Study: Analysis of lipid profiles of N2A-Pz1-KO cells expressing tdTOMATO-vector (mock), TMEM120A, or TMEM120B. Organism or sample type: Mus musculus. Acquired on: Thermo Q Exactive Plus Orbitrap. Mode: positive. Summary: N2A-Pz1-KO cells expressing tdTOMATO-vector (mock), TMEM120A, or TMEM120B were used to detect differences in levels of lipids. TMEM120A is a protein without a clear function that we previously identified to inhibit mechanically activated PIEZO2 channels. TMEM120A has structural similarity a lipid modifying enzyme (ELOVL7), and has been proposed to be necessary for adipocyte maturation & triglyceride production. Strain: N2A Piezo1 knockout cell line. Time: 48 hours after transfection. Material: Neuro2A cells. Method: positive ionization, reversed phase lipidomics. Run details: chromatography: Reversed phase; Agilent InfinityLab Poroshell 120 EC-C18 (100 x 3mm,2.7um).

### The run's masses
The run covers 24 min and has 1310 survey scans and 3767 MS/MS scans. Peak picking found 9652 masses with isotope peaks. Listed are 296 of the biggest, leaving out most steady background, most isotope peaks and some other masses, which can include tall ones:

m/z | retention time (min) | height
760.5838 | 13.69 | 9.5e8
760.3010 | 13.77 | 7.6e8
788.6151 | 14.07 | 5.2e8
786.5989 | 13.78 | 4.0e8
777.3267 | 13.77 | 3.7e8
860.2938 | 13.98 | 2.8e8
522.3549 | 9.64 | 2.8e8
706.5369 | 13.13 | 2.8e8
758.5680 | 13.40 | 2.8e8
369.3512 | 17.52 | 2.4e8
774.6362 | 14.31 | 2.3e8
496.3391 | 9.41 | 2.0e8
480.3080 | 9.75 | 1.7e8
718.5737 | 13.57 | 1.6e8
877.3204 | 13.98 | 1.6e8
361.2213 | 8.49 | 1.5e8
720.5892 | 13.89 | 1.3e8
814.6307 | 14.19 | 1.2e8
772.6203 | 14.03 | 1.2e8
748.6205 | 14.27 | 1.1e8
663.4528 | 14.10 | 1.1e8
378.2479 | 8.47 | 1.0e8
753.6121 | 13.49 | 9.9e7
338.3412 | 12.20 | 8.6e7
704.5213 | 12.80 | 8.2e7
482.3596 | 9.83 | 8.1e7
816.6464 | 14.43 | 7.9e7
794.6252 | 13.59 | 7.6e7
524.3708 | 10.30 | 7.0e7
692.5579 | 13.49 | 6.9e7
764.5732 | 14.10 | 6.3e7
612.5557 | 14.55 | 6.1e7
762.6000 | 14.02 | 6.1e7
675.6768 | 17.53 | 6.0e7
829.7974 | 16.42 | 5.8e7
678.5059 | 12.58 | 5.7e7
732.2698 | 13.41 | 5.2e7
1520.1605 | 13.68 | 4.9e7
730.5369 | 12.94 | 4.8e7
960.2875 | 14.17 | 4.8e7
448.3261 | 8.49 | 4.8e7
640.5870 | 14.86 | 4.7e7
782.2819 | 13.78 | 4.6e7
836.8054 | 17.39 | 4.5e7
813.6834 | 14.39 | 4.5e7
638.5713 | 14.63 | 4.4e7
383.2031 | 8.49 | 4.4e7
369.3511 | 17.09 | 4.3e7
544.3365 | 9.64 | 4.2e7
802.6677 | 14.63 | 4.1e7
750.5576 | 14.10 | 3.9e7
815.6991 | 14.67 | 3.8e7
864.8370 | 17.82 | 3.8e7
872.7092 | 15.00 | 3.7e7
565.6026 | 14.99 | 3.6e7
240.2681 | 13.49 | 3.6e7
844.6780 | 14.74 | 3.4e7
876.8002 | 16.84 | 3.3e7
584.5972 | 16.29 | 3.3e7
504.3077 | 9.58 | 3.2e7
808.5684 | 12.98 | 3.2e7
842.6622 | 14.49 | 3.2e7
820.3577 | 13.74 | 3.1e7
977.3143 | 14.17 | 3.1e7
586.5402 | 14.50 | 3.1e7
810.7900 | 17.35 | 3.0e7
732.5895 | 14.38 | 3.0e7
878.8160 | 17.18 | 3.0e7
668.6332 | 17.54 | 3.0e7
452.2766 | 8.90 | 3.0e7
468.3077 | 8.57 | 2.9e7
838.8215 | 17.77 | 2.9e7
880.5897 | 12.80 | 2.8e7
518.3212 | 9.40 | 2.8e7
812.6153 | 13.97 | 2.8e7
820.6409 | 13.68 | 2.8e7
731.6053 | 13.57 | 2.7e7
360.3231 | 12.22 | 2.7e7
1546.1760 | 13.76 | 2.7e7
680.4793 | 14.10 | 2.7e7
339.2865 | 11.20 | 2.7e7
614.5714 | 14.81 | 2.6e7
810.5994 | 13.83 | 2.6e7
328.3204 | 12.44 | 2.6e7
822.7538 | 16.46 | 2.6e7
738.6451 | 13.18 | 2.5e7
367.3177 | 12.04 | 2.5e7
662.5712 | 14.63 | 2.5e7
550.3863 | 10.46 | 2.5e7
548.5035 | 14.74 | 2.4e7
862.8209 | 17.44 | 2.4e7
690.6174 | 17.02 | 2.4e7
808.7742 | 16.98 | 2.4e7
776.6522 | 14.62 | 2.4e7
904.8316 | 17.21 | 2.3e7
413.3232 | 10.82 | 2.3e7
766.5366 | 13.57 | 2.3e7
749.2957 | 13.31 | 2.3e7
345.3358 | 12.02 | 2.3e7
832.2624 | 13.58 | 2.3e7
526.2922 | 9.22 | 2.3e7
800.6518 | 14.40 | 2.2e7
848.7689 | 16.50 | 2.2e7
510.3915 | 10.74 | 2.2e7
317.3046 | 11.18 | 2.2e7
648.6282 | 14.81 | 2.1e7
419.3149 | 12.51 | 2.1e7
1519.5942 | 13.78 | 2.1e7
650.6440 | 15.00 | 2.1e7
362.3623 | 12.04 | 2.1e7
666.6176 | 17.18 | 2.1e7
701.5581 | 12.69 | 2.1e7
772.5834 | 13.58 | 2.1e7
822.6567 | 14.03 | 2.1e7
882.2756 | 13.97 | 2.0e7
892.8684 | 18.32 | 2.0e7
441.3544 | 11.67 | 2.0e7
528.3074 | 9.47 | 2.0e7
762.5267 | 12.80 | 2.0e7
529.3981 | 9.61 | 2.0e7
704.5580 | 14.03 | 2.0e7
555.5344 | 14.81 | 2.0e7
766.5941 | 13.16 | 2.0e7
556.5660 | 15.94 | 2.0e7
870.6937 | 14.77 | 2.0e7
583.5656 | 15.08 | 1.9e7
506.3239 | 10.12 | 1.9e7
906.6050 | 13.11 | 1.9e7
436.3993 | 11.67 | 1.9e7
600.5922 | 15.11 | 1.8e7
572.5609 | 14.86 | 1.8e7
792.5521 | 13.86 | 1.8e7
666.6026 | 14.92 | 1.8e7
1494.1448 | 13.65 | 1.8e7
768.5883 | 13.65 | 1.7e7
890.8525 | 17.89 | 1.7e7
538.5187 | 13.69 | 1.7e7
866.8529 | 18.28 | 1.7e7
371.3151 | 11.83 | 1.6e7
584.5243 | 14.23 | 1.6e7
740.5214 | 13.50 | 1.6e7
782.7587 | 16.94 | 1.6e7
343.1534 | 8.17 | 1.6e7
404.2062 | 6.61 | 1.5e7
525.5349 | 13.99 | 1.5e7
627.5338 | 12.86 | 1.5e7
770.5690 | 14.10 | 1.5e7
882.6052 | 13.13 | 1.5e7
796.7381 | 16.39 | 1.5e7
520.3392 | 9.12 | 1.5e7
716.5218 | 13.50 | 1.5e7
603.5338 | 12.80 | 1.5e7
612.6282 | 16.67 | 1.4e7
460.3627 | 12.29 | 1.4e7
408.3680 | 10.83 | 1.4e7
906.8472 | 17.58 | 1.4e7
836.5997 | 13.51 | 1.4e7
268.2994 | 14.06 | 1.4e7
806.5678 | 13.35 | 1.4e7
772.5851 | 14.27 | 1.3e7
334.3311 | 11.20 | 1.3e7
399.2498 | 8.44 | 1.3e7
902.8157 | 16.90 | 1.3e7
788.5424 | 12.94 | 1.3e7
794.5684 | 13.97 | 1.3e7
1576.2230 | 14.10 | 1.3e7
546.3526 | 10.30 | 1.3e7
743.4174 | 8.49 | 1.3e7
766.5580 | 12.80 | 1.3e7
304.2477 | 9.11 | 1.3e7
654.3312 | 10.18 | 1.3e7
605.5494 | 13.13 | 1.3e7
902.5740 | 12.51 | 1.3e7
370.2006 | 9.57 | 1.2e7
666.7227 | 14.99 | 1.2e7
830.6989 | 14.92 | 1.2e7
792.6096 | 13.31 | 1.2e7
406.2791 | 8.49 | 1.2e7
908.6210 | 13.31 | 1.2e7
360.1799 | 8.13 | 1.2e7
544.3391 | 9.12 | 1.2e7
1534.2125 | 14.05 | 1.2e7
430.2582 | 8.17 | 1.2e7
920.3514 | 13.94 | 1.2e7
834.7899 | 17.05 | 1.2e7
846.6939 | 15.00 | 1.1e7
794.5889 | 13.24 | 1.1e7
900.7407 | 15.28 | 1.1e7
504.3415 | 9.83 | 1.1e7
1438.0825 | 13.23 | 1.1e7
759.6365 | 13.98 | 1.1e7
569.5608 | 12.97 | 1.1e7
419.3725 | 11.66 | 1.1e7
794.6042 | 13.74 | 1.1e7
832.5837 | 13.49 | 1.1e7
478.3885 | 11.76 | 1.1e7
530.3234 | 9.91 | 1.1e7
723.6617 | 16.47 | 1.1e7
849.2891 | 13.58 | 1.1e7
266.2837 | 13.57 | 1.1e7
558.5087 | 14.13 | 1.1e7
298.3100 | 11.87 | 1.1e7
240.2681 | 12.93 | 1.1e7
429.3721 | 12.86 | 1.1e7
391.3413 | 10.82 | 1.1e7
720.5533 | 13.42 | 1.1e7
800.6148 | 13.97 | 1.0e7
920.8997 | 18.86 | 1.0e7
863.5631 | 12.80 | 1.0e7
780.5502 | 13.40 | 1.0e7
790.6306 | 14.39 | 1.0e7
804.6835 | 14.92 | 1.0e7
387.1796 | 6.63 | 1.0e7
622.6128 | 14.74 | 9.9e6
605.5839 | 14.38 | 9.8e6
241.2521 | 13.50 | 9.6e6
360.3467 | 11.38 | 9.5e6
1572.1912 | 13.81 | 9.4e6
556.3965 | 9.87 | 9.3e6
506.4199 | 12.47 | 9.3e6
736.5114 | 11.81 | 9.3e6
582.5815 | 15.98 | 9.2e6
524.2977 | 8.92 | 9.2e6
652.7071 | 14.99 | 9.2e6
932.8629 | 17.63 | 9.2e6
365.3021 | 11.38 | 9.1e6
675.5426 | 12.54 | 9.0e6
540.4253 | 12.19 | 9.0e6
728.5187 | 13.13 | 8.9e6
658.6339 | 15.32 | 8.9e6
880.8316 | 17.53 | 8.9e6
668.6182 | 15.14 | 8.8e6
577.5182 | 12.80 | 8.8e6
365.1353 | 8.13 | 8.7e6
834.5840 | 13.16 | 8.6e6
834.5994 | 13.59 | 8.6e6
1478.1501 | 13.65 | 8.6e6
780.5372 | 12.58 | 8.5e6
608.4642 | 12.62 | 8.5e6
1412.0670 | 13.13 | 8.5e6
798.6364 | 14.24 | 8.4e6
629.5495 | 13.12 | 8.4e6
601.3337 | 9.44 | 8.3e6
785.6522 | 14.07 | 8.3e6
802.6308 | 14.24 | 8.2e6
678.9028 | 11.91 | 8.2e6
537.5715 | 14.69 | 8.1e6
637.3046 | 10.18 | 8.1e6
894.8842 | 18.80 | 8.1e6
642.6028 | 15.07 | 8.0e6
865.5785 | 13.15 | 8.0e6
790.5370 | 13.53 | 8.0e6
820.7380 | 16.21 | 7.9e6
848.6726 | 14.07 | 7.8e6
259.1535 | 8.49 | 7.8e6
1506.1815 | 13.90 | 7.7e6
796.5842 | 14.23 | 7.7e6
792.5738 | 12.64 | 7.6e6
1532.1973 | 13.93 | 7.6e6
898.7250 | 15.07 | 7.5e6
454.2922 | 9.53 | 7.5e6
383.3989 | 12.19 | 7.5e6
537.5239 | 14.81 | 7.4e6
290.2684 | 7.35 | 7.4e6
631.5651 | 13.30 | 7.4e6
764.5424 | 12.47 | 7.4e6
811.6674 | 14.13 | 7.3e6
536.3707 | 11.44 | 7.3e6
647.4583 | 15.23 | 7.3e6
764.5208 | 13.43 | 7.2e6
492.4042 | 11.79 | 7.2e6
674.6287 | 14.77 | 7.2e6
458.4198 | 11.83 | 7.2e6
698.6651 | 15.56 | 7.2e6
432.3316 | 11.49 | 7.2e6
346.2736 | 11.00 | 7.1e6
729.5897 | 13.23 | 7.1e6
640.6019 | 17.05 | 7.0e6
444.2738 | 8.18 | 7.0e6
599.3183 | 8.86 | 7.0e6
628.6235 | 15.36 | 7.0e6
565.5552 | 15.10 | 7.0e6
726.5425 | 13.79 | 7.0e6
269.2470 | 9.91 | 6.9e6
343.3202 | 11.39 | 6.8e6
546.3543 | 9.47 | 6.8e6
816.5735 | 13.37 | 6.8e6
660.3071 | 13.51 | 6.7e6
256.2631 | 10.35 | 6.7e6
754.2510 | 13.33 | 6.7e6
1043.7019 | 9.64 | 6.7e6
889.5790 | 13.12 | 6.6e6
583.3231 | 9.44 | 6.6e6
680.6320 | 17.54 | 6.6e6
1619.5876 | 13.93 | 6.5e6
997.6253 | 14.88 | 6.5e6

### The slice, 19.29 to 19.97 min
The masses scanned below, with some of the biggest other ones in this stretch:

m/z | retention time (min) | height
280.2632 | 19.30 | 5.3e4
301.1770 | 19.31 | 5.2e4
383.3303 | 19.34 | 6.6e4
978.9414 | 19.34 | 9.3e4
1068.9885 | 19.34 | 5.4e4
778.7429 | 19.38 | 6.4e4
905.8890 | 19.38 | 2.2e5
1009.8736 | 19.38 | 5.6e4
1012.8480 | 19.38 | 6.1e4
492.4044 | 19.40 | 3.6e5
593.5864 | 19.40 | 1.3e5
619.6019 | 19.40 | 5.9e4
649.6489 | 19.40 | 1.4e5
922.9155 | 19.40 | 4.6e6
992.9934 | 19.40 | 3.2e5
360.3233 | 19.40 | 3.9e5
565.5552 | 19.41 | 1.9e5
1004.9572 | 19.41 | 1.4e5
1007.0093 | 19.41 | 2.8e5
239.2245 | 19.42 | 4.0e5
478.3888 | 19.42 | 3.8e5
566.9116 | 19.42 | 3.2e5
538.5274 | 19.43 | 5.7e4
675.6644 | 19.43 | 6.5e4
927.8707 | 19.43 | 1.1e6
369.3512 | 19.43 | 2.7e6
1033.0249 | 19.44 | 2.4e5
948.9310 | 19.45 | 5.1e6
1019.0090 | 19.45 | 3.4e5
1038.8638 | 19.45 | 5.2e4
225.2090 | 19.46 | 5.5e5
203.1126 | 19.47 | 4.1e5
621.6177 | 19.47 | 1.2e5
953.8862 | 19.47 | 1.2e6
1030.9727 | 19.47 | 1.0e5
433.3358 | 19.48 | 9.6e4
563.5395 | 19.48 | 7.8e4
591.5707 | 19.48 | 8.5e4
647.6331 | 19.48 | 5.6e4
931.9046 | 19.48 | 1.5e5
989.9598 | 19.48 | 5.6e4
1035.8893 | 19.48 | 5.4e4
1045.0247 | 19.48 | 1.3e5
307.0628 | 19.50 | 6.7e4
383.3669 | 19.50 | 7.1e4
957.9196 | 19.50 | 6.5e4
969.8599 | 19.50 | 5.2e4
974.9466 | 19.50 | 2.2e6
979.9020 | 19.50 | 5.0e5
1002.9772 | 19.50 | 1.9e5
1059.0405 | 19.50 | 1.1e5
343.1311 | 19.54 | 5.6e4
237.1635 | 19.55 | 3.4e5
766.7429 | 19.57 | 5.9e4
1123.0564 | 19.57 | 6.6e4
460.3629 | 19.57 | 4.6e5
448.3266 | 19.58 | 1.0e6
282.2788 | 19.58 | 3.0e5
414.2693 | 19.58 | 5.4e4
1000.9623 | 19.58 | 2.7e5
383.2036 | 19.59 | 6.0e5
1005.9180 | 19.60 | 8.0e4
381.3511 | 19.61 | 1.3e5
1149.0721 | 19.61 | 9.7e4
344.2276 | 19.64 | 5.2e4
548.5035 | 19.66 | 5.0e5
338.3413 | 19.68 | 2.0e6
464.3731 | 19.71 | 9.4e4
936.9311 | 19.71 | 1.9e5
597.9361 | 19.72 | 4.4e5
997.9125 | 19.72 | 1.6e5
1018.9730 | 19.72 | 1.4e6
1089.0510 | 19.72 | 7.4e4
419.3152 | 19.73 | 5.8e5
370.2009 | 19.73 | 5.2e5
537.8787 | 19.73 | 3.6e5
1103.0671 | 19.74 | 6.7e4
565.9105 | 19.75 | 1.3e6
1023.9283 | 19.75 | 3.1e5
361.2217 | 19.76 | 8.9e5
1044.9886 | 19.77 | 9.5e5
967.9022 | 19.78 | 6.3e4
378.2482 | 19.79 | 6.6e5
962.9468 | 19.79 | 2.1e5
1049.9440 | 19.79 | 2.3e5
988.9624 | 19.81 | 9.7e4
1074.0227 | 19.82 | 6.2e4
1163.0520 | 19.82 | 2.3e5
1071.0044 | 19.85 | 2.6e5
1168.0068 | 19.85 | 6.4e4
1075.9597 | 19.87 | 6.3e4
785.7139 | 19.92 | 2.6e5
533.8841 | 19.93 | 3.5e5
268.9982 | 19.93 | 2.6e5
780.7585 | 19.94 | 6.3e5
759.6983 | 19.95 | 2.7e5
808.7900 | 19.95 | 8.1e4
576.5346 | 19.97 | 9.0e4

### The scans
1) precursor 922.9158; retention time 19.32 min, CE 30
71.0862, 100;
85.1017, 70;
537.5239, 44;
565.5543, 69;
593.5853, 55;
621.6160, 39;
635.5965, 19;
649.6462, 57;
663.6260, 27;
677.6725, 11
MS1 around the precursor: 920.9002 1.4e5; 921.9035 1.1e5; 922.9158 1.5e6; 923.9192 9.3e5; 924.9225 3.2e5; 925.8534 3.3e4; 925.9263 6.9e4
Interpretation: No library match. No formula scored well. By mass alone: 85.1017 C6H13+.

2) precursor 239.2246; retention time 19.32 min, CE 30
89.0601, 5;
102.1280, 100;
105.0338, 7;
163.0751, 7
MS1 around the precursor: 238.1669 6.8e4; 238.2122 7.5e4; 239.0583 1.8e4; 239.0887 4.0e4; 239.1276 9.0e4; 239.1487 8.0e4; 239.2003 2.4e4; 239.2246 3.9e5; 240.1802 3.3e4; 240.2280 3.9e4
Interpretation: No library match. No formula scored well. By mass alone: 102.1280 C6H16N+.

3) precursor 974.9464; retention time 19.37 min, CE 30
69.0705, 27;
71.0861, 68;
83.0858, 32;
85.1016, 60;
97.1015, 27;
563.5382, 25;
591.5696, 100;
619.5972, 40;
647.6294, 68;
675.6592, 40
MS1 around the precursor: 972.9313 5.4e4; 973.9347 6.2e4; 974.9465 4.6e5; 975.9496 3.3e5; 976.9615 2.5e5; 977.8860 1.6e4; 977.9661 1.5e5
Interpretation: Ion formula C63H124NO5+; adduct and structure open.

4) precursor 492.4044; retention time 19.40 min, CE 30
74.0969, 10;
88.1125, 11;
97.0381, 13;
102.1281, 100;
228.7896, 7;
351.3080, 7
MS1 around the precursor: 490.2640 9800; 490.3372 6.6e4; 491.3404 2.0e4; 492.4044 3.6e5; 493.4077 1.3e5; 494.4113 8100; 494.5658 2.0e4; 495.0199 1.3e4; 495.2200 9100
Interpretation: Best ion formula, uncertain: C30H54NO4+.

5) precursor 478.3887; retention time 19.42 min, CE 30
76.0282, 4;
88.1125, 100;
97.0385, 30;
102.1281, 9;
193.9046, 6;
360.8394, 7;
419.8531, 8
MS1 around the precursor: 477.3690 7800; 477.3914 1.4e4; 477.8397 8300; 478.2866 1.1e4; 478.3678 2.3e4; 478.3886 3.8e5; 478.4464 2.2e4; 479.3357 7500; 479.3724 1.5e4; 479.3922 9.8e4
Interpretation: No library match. No formula scored well. By mass alone: 102.1281 C6H16N+, 88.1125 C5H14N+.

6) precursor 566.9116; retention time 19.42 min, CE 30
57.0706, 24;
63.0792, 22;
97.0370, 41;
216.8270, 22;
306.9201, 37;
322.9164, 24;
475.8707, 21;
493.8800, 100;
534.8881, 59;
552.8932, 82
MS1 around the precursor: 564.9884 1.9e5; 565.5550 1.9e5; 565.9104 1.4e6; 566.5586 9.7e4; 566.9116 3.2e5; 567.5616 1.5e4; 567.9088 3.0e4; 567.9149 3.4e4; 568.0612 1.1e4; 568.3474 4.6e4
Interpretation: Likely inorganic or metal-containing ion.

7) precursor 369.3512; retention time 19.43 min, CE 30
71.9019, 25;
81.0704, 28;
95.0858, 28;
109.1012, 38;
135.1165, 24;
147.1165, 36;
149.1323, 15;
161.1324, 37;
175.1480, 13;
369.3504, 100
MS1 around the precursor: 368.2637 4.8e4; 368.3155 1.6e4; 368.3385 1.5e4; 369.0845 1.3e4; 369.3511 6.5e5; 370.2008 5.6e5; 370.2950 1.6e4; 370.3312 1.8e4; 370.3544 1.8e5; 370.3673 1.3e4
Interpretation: Tentatively 5-beta-cholestan-3-beta,6-beta-diol, CC(C)CCCC(C)C1CCC2C3CC(O)C4CC(O)CCC4(C)C3CCC12C or a related isomer (C27H48O2, [M+H-2H2O]+). Likely class: Steroids and steroid derivatives.
Peak assignments:
  81.0704 C6H9+
  95.0858 C7H11+
  109.1012 C8H13+
  135.1165 C10H15+
  147.1165 C11H15+
  149.1323 C11H17+
  161.1324 C12H17+
  175.1480 C13H19+ (loss of C14H26)
  369.3504 C27H45+ (precursor)

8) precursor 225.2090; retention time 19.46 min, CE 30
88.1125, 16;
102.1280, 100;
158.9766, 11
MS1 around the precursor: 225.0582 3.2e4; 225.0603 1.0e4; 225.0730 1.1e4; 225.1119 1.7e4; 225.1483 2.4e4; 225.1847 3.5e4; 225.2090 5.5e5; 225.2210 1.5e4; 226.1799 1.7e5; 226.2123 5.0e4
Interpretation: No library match. No formula scored well. By mass alone: 102.1280 C6H16N+, 88.1125 C5H14N+.

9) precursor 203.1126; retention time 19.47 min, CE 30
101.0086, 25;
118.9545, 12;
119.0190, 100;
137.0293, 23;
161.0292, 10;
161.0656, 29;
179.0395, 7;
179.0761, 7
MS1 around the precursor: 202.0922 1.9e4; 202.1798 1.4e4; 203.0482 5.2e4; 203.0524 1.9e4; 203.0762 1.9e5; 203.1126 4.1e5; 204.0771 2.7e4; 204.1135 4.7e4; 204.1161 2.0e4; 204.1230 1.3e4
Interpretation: Reads as magnesium adduct ion (MgC8H19O4+).

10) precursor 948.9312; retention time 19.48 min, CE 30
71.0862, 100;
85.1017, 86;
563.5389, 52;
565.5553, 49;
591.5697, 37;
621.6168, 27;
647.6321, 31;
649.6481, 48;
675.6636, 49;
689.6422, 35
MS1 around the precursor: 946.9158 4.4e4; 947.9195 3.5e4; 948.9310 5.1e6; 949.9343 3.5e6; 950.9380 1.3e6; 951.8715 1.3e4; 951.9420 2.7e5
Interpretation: Best ion formula, uncertain: C61H122NO5+.
Peak assignments:
  71.0862 C5H11+
  85.1017 C6H13+
  565.5553 C37H73O3+

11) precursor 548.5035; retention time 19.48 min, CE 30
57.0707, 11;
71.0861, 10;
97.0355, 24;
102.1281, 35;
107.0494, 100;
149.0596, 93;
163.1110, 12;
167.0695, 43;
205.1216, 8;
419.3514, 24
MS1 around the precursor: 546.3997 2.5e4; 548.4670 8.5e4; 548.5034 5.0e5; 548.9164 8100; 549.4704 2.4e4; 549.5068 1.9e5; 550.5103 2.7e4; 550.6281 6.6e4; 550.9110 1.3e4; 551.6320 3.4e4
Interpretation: Ion formula C35H66NO3+; adduct and structure open. Likely class: Fatty Acyls.
Peak assignments:
  57.0707 C4H9+
  71.0861 C5H11+
  107.0494 C7H7O+
  149.0596 C9H9O2+

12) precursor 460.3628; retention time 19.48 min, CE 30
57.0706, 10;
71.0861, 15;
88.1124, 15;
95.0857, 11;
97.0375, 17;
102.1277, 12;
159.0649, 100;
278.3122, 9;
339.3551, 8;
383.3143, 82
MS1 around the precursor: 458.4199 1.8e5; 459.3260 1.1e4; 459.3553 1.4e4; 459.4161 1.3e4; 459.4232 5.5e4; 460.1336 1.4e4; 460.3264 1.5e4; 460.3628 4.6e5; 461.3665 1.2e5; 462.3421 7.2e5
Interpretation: Best ion formula, uncertain: C25H50NO6+.
Peak assignments:
  57.0706 C4H9+
  71.0861 C5H11+
  95.0857 C7H11+
  159.0649 C7H11O4+

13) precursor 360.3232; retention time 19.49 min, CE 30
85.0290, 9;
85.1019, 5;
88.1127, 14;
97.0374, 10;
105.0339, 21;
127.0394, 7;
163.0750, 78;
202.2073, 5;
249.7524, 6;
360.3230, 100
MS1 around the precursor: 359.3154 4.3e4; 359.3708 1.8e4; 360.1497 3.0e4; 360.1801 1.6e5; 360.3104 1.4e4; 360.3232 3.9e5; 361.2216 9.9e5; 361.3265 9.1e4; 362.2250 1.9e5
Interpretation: Ion formula C22H43NNaO+; adduct and structure open. Another ion of the same compound would help confirm this.

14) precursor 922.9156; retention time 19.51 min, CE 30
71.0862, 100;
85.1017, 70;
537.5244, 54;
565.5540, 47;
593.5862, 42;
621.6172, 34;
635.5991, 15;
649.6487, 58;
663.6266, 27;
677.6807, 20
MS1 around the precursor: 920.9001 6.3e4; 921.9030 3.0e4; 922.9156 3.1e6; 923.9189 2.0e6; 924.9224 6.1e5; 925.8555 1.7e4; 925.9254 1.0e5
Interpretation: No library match. No formula scored well. By mass alone: 85.1017 C6H13+, 71.0862 C5H11+.

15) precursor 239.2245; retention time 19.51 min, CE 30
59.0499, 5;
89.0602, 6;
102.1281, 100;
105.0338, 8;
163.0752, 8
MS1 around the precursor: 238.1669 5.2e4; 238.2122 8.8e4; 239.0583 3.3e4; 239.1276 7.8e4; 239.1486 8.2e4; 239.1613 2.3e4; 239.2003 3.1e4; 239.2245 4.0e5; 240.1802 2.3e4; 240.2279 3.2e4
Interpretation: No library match. No formula scored well. By mass alone: 102.1281 C6H16N+.

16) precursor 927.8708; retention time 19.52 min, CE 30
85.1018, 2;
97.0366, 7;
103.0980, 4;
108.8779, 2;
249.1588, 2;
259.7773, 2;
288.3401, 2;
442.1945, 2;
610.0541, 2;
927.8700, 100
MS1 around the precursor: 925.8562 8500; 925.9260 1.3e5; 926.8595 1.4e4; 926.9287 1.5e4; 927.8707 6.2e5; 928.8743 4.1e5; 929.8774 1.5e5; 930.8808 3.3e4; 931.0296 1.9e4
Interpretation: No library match. No formula scored well. By mass alone: 103.0980 C3H11N4+, 85.1018 C6H13+.

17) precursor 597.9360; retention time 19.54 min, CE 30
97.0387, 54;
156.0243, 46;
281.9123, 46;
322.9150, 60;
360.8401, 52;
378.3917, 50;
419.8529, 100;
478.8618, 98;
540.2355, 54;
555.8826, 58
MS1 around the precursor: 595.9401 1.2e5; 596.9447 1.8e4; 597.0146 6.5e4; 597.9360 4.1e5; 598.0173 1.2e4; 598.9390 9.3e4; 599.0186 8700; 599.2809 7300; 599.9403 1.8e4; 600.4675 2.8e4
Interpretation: Likely inorganic or metal-containing ion. A better scan would help confirm this.

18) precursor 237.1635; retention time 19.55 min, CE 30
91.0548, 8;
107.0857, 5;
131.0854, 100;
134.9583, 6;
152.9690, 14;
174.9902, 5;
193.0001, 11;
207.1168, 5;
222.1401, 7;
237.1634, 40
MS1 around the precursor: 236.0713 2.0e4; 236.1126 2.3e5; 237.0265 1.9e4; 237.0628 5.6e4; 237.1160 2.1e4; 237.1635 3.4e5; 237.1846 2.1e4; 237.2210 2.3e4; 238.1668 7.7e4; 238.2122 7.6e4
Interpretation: Best ion formula, uncertain: C18H21+.
Peak assignments:
  91.0548 C7H7+ (loss of C11H14)
  107.0857 C8H11+ (loss of C10H10)
  131.0854 C10H11+ (loss of C8H10)
  207.1168 C16H15+ (loss of C2H6)
  237.1634 C18H21+ (precursor)
Structure candidates for C18H22O [M+H-H2O]+, most likely first:
  1,1-bis(3,5-dimethylphenyl)ethanol, Cc1cc(C)cc(C(C)(O)c2cc(C)cc(C)c2)c1: 21%
  1,1-bis(2,5-dimethylphenyl)ethanol, Cc1ccc(C)c(C(C)(O)c2cc(C)ccc2C)c1: 4%
  1,1-bis(2,6-dimethylphenyl)ethanol, Cc1cccc(C)c1C(C)(O)c1c(C)cccc1C: 4%
  something else: 71%

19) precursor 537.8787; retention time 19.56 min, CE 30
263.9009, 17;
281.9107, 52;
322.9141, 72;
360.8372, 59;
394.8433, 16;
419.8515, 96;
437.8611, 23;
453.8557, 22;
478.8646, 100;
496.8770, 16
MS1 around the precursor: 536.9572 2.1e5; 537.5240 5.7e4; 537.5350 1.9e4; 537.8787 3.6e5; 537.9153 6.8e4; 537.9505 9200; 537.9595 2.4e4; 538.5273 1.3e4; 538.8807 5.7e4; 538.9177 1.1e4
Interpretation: Likely inorganic or metal-containing ion.

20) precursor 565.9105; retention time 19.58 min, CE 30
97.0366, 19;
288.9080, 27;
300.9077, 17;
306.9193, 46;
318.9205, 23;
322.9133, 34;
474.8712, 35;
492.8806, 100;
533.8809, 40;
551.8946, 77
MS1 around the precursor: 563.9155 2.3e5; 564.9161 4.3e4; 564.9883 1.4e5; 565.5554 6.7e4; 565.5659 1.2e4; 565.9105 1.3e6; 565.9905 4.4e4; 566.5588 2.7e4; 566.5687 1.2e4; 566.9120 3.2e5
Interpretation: Likely inorganic or metal-containing ion.

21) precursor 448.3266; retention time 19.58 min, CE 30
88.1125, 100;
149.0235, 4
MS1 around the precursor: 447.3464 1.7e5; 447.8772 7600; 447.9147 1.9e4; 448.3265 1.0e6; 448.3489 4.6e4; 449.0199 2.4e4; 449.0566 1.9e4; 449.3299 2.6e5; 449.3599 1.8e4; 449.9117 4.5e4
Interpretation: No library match. Ranked ion formulas (unconfirmed): C23H46NO7+ 0.86. By mass alone: 88.1125 C5H14N+.

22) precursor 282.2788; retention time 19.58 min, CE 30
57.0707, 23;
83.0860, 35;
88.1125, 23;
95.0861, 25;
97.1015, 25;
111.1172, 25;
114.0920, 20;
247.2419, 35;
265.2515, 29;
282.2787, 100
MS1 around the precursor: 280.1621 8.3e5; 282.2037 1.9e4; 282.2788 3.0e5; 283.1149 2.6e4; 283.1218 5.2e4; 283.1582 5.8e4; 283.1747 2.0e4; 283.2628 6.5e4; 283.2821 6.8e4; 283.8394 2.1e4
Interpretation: Ion formula C18H36NO+; adduct and structure open. Likely class: Fatty Acyls.
Peak assignments:
  57.0707 C4H9+
  83.0860 C6H11+ (loss of C12H25NO)
  88.1125 C5H14N+ (loss of C13H22O)
  95.0861 C7H11+ (loss of C11H25NO)
  97.1015 C7H13+ (loss of C11H23NO)
  111.1172 C8H15+ (loss of C10H21NO)
  114.0920 C6H12NO+ (loss of C12H24)
  247.2419 C18H31+ (loss of H2O + NH3)
  282.2787 C18H36NO+ (precursor)

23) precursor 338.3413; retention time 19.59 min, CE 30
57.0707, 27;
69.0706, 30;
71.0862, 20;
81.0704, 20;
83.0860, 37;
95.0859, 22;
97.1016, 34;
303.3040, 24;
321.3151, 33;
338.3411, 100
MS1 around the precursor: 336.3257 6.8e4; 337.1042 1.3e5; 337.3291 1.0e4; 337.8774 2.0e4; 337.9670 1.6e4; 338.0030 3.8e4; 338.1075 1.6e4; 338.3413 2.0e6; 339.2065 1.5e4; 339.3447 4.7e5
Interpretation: Probably FA 22:1 amide, C22H43NO, as [M+H]+.
Peak assignments:
  57.0707 C4H9+
  69.0706 C5H9+
  71.0862 C5H11+
  81.0704 C6H9+
  83.0860 C6H11+
  95.0859 C7H11+
  97.1016 C7H13+
  321.3151 C22H41O+ (loss of NH3)
  338.3411 C22H44NO+ (precursor)

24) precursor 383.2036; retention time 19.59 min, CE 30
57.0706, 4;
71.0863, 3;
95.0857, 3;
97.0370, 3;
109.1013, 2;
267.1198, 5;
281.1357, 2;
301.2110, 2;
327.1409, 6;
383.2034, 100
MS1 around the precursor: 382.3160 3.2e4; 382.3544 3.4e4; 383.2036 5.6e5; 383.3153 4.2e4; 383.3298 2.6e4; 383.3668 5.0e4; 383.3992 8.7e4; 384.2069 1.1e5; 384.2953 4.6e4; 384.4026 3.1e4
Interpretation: Ion formula C18H32NaO7+; adduct and structure open.

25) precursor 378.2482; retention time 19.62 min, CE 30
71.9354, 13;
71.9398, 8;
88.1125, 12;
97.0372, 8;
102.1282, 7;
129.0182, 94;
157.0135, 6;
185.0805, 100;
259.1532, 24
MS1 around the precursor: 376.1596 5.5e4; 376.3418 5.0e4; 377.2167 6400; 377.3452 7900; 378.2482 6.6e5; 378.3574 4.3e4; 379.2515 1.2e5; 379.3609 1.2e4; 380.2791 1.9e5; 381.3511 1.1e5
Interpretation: Likely Tributyl citrate, CCCCOC(=O)CC(O)(CC(=O)OCCCC)C(=O)OCCCC or a close isomer (C18H32O7, [M+NH4]+).
Peak assignments:
  129.0182 C5H5O4+
  157.0135 C6H5O5+
  185.0805 C9H13O4+
Structure candidates for C18H32O7 [M+NH4]+, most likely first:
  Tributyl citrate, CCCCOC(=O)CC(O)(CC(=O)OCCCC)C(=O)OCCCC: 35%
  tris(2-methylpropyl) 2-hydroxypropane-1,2,3-tricarboxylate, CC(C)COC(=O)CC(O)(CC(=O)OCC(C)C)C(=O)OCC(C)C: 5%
  dibutyl 2-(1-butylperoxyethenyl)-2-hydroxybutanedioate, C=C(OOCCCC)C(O)(CC(=O)OCCCC)C(=O)OCCCC: 3%
  something else: 57%

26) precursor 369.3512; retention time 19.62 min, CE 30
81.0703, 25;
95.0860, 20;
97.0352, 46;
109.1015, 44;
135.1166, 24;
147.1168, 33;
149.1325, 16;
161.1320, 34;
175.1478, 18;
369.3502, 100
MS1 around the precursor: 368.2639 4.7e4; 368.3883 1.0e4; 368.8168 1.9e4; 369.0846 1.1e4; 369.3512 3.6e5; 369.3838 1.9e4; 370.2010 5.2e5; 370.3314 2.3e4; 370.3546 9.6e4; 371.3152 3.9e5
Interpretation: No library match. No formula scored well. By mass alone: 149.1325 C11H17+, 147.1168 C11H15+, 109.1015 C8H13+, 95.0860 C7H11+, 81.0703 C6H9+.

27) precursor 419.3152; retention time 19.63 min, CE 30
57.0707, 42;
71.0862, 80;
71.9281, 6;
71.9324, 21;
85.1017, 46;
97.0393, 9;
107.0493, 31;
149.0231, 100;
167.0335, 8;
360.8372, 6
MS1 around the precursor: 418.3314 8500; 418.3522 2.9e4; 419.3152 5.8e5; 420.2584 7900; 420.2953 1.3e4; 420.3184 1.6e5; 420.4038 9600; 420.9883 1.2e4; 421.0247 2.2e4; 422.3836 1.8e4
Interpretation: C26H43O4+; most likely C26H42O4 as [M+H]+. No structure assigned.
Peak assignments:
  57.0707 C4H9+
  71.0862 C5H11+
  85.1017 C6H13+
  107.0493 C7H7O+
  149.0231 C8H5O3+
  167.0335 C8H7O4+

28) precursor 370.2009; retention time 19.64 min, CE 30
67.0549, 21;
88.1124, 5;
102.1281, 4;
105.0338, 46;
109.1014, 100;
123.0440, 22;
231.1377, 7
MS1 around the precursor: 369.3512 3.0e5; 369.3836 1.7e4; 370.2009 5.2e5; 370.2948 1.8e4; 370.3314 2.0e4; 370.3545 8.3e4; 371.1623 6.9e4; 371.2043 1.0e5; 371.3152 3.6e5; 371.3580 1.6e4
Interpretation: Ion formula C22H28NO4+; adduct and structure open. Likely class: Benzene and substituted derivatives.
Peak assignments:
  67.0549 C5H7+
  105.0338 C7H5O+
  109.1014 C8H13+
  123.0440 C7H7O2+
  231.1377 C15H19O2+ (loss of C7H9NO2)

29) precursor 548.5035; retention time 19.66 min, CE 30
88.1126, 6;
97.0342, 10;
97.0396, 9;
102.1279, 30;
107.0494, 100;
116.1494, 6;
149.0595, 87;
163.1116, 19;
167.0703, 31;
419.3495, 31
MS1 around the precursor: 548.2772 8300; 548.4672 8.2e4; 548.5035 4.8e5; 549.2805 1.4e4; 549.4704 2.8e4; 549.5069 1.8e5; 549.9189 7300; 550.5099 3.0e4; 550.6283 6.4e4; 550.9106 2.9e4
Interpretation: Ion formula C35H66NO3+; adduct and structure open. Likely class: Fatty Acyls.
Peak assignments:
  107.0494 C7H7O+
  149.0595 C9H9O2+
  163.1116 C11H15O+
  167.0703 C9H11O3+

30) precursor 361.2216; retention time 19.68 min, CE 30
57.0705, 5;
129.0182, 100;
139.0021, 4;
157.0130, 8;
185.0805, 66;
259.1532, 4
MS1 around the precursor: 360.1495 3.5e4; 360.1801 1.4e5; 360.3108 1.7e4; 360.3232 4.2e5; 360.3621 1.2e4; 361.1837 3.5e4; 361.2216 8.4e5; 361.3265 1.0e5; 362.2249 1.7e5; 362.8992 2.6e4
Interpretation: C18H32O7, seen as [M+H]+. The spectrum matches Tributyl citrate, O=C(CC(O)(CC(=O)OCCCC)C(=O)OCCCC)OCCCC (MSI level 2). Belongs to Organic acids and derivatives / Carboxylic acids and derivatives.
Peak assignments:
  57.0705 C4H9+ from *CCCC
  129.0182 C5H5O4+
  157.0130 C6H5O5+
  185.0805 C9H13O4+ (loss of C9H20O3)

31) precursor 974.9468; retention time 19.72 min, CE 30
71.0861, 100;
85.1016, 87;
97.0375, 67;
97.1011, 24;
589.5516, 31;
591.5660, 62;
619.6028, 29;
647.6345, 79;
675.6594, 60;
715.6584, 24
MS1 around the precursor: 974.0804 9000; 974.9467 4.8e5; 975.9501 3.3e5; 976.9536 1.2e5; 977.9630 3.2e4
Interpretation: C63H124NO5+; most likely C63H120O5 as [M+NH4]+. No structure assigned. Likely class: Glycerolipids.
Peak assignments:
  71.0861 C5H11+
  85.1016 C6H13+
  97.1011 C7H13+
  619.6028 C41H79O3+
  647.6345 C43H83O3+

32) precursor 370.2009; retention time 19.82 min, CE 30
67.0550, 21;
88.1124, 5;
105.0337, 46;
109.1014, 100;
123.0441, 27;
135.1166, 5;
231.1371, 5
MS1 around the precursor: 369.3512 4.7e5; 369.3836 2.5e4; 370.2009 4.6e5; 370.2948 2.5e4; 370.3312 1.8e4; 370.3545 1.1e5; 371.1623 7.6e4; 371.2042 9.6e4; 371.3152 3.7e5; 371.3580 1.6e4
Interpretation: Ion formula C22H28NO4+; adduct and structure open.
Peak assignments:
  67.0550 C5H7+
  105.0337 C7H5O+
  109.1014 C8H13+
  123.0441 C7H7O2+
  135.1166 C10H15+

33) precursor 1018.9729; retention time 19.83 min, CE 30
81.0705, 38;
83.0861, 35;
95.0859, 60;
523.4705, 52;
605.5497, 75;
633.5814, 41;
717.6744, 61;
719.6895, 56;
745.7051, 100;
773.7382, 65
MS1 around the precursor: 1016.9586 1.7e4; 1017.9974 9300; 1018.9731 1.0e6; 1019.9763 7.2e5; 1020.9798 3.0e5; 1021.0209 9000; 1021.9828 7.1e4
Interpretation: Level 3: TG 62:1 | C65H124O6 | [M+NH4]+. Only the total of carbons and double bonds is known.
Peak assignments:
  81.0705 C6H9+
  83.0861 C6H11+
  95.0859 C7H11+
  773.7382 C51H97O4+

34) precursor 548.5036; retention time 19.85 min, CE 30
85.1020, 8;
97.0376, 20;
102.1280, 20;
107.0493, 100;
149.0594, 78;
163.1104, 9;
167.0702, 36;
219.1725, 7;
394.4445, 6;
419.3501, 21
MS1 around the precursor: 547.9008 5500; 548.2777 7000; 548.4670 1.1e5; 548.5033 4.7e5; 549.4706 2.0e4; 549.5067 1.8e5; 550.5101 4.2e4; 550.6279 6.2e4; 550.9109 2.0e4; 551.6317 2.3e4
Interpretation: Tentatively Irganox 1076, CCCCCCCCCCCCCCCCCCOC(=O)CCc1cc(C(C)(C)C)c(O)c(C(C)(C)C)c1 or a related isomer (C35H62O3, [M+NH4]+). Likely class: Fatty Acyls.
Peak assignments:
  85.1020 C6H13+
  107.0493 C7H7O+
  149.0594 C9H9O2+
  167.0702 C9H11O3+

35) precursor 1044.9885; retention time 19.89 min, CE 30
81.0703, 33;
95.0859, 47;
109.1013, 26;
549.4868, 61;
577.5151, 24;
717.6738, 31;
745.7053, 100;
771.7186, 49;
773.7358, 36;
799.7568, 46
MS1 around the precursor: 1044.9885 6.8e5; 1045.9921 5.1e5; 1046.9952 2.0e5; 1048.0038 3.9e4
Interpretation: Ion formula C67H130NO6+; adduct and structure open.

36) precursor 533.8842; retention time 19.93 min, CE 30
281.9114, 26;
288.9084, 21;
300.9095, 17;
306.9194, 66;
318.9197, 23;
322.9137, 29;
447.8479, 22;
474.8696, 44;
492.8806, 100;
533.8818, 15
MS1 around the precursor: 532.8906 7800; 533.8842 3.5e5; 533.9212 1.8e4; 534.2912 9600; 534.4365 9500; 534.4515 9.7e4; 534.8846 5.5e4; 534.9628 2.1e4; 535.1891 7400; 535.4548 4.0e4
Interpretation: Likely inorganic or metal-containing ion.

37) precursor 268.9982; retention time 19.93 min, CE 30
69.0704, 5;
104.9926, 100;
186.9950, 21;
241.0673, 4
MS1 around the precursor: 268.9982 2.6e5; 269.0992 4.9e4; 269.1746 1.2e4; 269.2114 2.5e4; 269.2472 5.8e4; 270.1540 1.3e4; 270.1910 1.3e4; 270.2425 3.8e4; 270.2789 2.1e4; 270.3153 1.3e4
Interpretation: Reads as salt cluster ion (C6H9O6Na4+).

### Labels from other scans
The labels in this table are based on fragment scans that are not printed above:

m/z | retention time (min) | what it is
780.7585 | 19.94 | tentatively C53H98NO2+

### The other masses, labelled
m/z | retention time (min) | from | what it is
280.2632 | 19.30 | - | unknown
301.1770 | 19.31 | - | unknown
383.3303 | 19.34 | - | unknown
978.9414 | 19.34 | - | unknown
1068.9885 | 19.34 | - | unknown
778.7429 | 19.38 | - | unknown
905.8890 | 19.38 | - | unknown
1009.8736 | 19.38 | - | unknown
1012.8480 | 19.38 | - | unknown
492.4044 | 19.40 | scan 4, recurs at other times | tentatively C30H54NO4+ (perhaps background, or a peak's tail)
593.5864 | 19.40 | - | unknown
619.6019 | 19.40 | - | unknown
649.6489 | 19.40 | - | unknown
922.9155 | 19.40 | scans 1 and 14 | unknown
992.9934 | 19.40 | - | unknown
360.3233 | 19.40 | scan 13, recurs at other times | probably C22H43NNaO+ (perhaps background, or a peak's tail)
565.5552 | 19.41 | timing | probably an in-source fragment of the molecule that gives 948.9310 (tentatively C61H118O5)
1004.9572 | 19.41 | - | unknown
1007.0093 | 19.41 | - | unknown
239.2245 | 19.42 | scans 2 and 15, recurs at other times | unknown (perhaps background, or a peak's tail)
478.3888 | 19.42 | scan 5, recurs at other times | unknown (perhaps background, or a peak's tail)
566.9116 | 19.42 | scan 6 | probably an inorganic or metal-containing ion
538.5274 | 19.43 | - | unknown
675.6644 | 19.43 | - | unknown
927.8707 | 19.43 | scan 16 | unknown
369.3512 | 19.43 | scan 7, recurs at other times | tentatively 5-beta-cholestan-3-beta,6-beta-diol or an isomer, C27H48O2 [M+H-2H2O]+ (perhaps background, or a peak's tail)
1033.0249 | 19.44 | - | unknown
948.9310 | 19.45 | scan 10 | tentatively C61H122NO5+, which with 931.9046, 953.8862, 969.8599 and 565.5552 fits [M+NH4]+ of C61H118O5
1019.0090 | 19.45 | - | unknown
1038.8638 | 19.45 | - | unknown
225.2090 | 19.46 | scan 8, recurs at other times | unknown (perhaps background, or a peak's tail)
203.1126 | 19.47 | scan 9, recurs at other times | probably a magnesium adduct ion (perhaps background, or a peak's tail)
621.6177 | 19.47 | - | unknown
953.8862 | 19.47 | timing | probably [M+Na]+ of the molecule that gives 948.9310 (tentatively C61H118O5)
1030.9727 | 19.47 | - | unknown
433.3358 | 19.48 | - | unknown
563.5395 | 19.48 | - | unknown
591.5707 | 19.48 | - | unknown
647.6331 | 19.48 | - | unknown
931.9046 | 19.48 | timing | probably [M+H]+ of the molecule that gives 948.9310 (tentatively C61H118O5)
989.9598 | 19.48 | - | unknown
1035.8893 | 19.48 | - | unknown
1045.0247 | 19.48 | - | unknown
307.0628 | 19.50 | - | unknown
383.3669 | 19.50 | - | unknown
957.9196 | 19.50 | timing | probably [M+H]+ of the molecule that gives 974.9466 (C63H120O5)
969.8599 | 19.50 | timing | probably [M+K]+ of the molecule that gives 948.9310 (tentatively C61H118O5)
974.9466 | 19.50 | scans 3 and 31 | probably C63H120O5 [M+NH4]+
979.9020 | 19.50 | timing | probably [M+Na]+ of the molecule that gives 974.9466 (C63H120O5)
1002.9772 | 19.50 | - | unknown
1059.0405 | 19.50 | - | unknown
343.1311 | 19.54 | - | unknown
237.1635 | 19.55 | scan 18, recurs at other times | tentatively C18H21+ (perhaps background, or a peak's tail)
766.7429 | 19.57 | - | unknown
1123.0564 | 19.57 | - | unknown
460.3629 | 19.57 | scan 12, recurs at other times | tentatively C25H50NO6+ (perhaps background, or a peak's tail)
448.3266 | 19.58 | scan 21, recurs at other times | unknown (perhaps background, or a peak's tail)
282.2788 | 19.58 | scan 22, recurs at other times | C18H36NO+ (perhaps background, or a peak's tail)
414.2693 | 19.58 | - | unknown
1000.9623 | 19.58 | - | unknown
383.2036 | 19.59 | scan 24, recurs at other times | probably C18H32NaO7+ (perhaps background, or a peak's tail)
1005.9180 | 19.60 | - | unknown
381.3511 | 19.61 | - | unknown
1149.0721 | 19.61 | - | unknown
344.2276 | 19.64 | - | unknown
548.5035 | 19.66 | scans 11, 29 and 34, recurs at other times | tentatively Irganox 1076 or an isomer, C35H62O3 [M+NH4]+, usually a lab contaminant (perhaps background, or a peak's tail)
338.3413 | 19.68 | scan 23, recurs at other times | likely FA 22:1 amide, C22H43NO [M+H]+, usually a lab contaminant (perhaps background, or a peak's tail)
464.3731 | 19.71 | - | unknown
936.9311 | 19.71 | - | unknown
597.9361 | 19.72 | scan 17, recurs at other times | probably an inorganic or metal-containing ion (perhaps background, or a peak's tail)
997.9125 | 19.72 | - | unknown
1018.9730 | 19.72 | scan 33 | TG 62:1, C65H124O6 [M+NH4]+
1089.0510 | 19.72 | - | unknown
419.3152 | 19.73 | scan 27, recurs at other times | probably C26H42O4 [M+H]+ (perhaps background, or a peak's tail)
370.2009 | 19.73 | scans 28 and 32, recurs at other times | C22H28NO4+ (perhaps background, or a peak's tail)
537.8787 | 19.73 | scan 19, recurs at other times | probably an inorganic or metal-containing ion (perhaps background, or a peak's tail)
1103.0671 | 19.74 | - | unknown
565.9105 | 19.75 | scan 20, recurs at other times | probably an inorganic or metal-containing ion (perhaps background, or a peak's tail)
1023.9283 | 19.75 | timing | probably [M+Na]+ of the molecule that gives 1018.9730 (TG 62:1)
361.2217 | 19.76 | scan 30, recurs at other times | putatively Tributyl citrate, C18H32O7 [M+H]+, usually a lab contaminant (perhaps background, or a peak's tail)
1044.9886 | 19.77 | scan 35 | probably C67H130NO6+
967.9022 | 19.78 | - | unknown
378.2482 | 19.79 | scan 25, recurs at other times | likely Tributyl citrate or an isomer, C18H32O7 [M+NH4]+, usually a lab contaminant (perhaps background, or a peak's tail)
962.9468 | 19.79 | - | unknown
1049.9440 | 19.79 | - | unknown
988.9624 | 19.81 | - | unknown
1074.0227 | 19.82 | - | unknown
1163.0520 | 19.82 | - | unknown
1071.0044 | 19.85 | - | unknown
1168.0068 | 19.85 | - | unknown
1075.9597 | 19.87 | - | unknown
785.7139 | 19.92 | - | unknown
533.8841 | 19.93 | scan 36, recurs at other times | probably an inorganic or metal-containing ion (perhaps background, or a peak's tail)
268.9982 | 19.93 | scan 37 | probably a salt cluster ion
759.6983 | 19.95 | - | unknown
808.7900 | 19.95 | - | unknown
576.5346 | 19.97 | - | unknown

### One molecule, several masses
- At 19.45 min, 5 masses probably come from one molecule, C61H118O5: 948.9310 [M+NH4]+, 931.9046 [M+H]+, 953.8862 [M+Na]+, 969.8599 [M+K]+ and 565.5552 fragment.
- At 19.50 min, 3 masses probably come from one molecule, C63H120O5: 974.9466 [M+NH4]+, 957.9196 [M+H]+ and 979.9020 [M+Na]+.
- At 19.72 min, 2 masses probably come from one molecule, TG 62:1 (C65H124O6): 1018.9730 [M+NH4]+ and 1023.9283 [M+Na]+.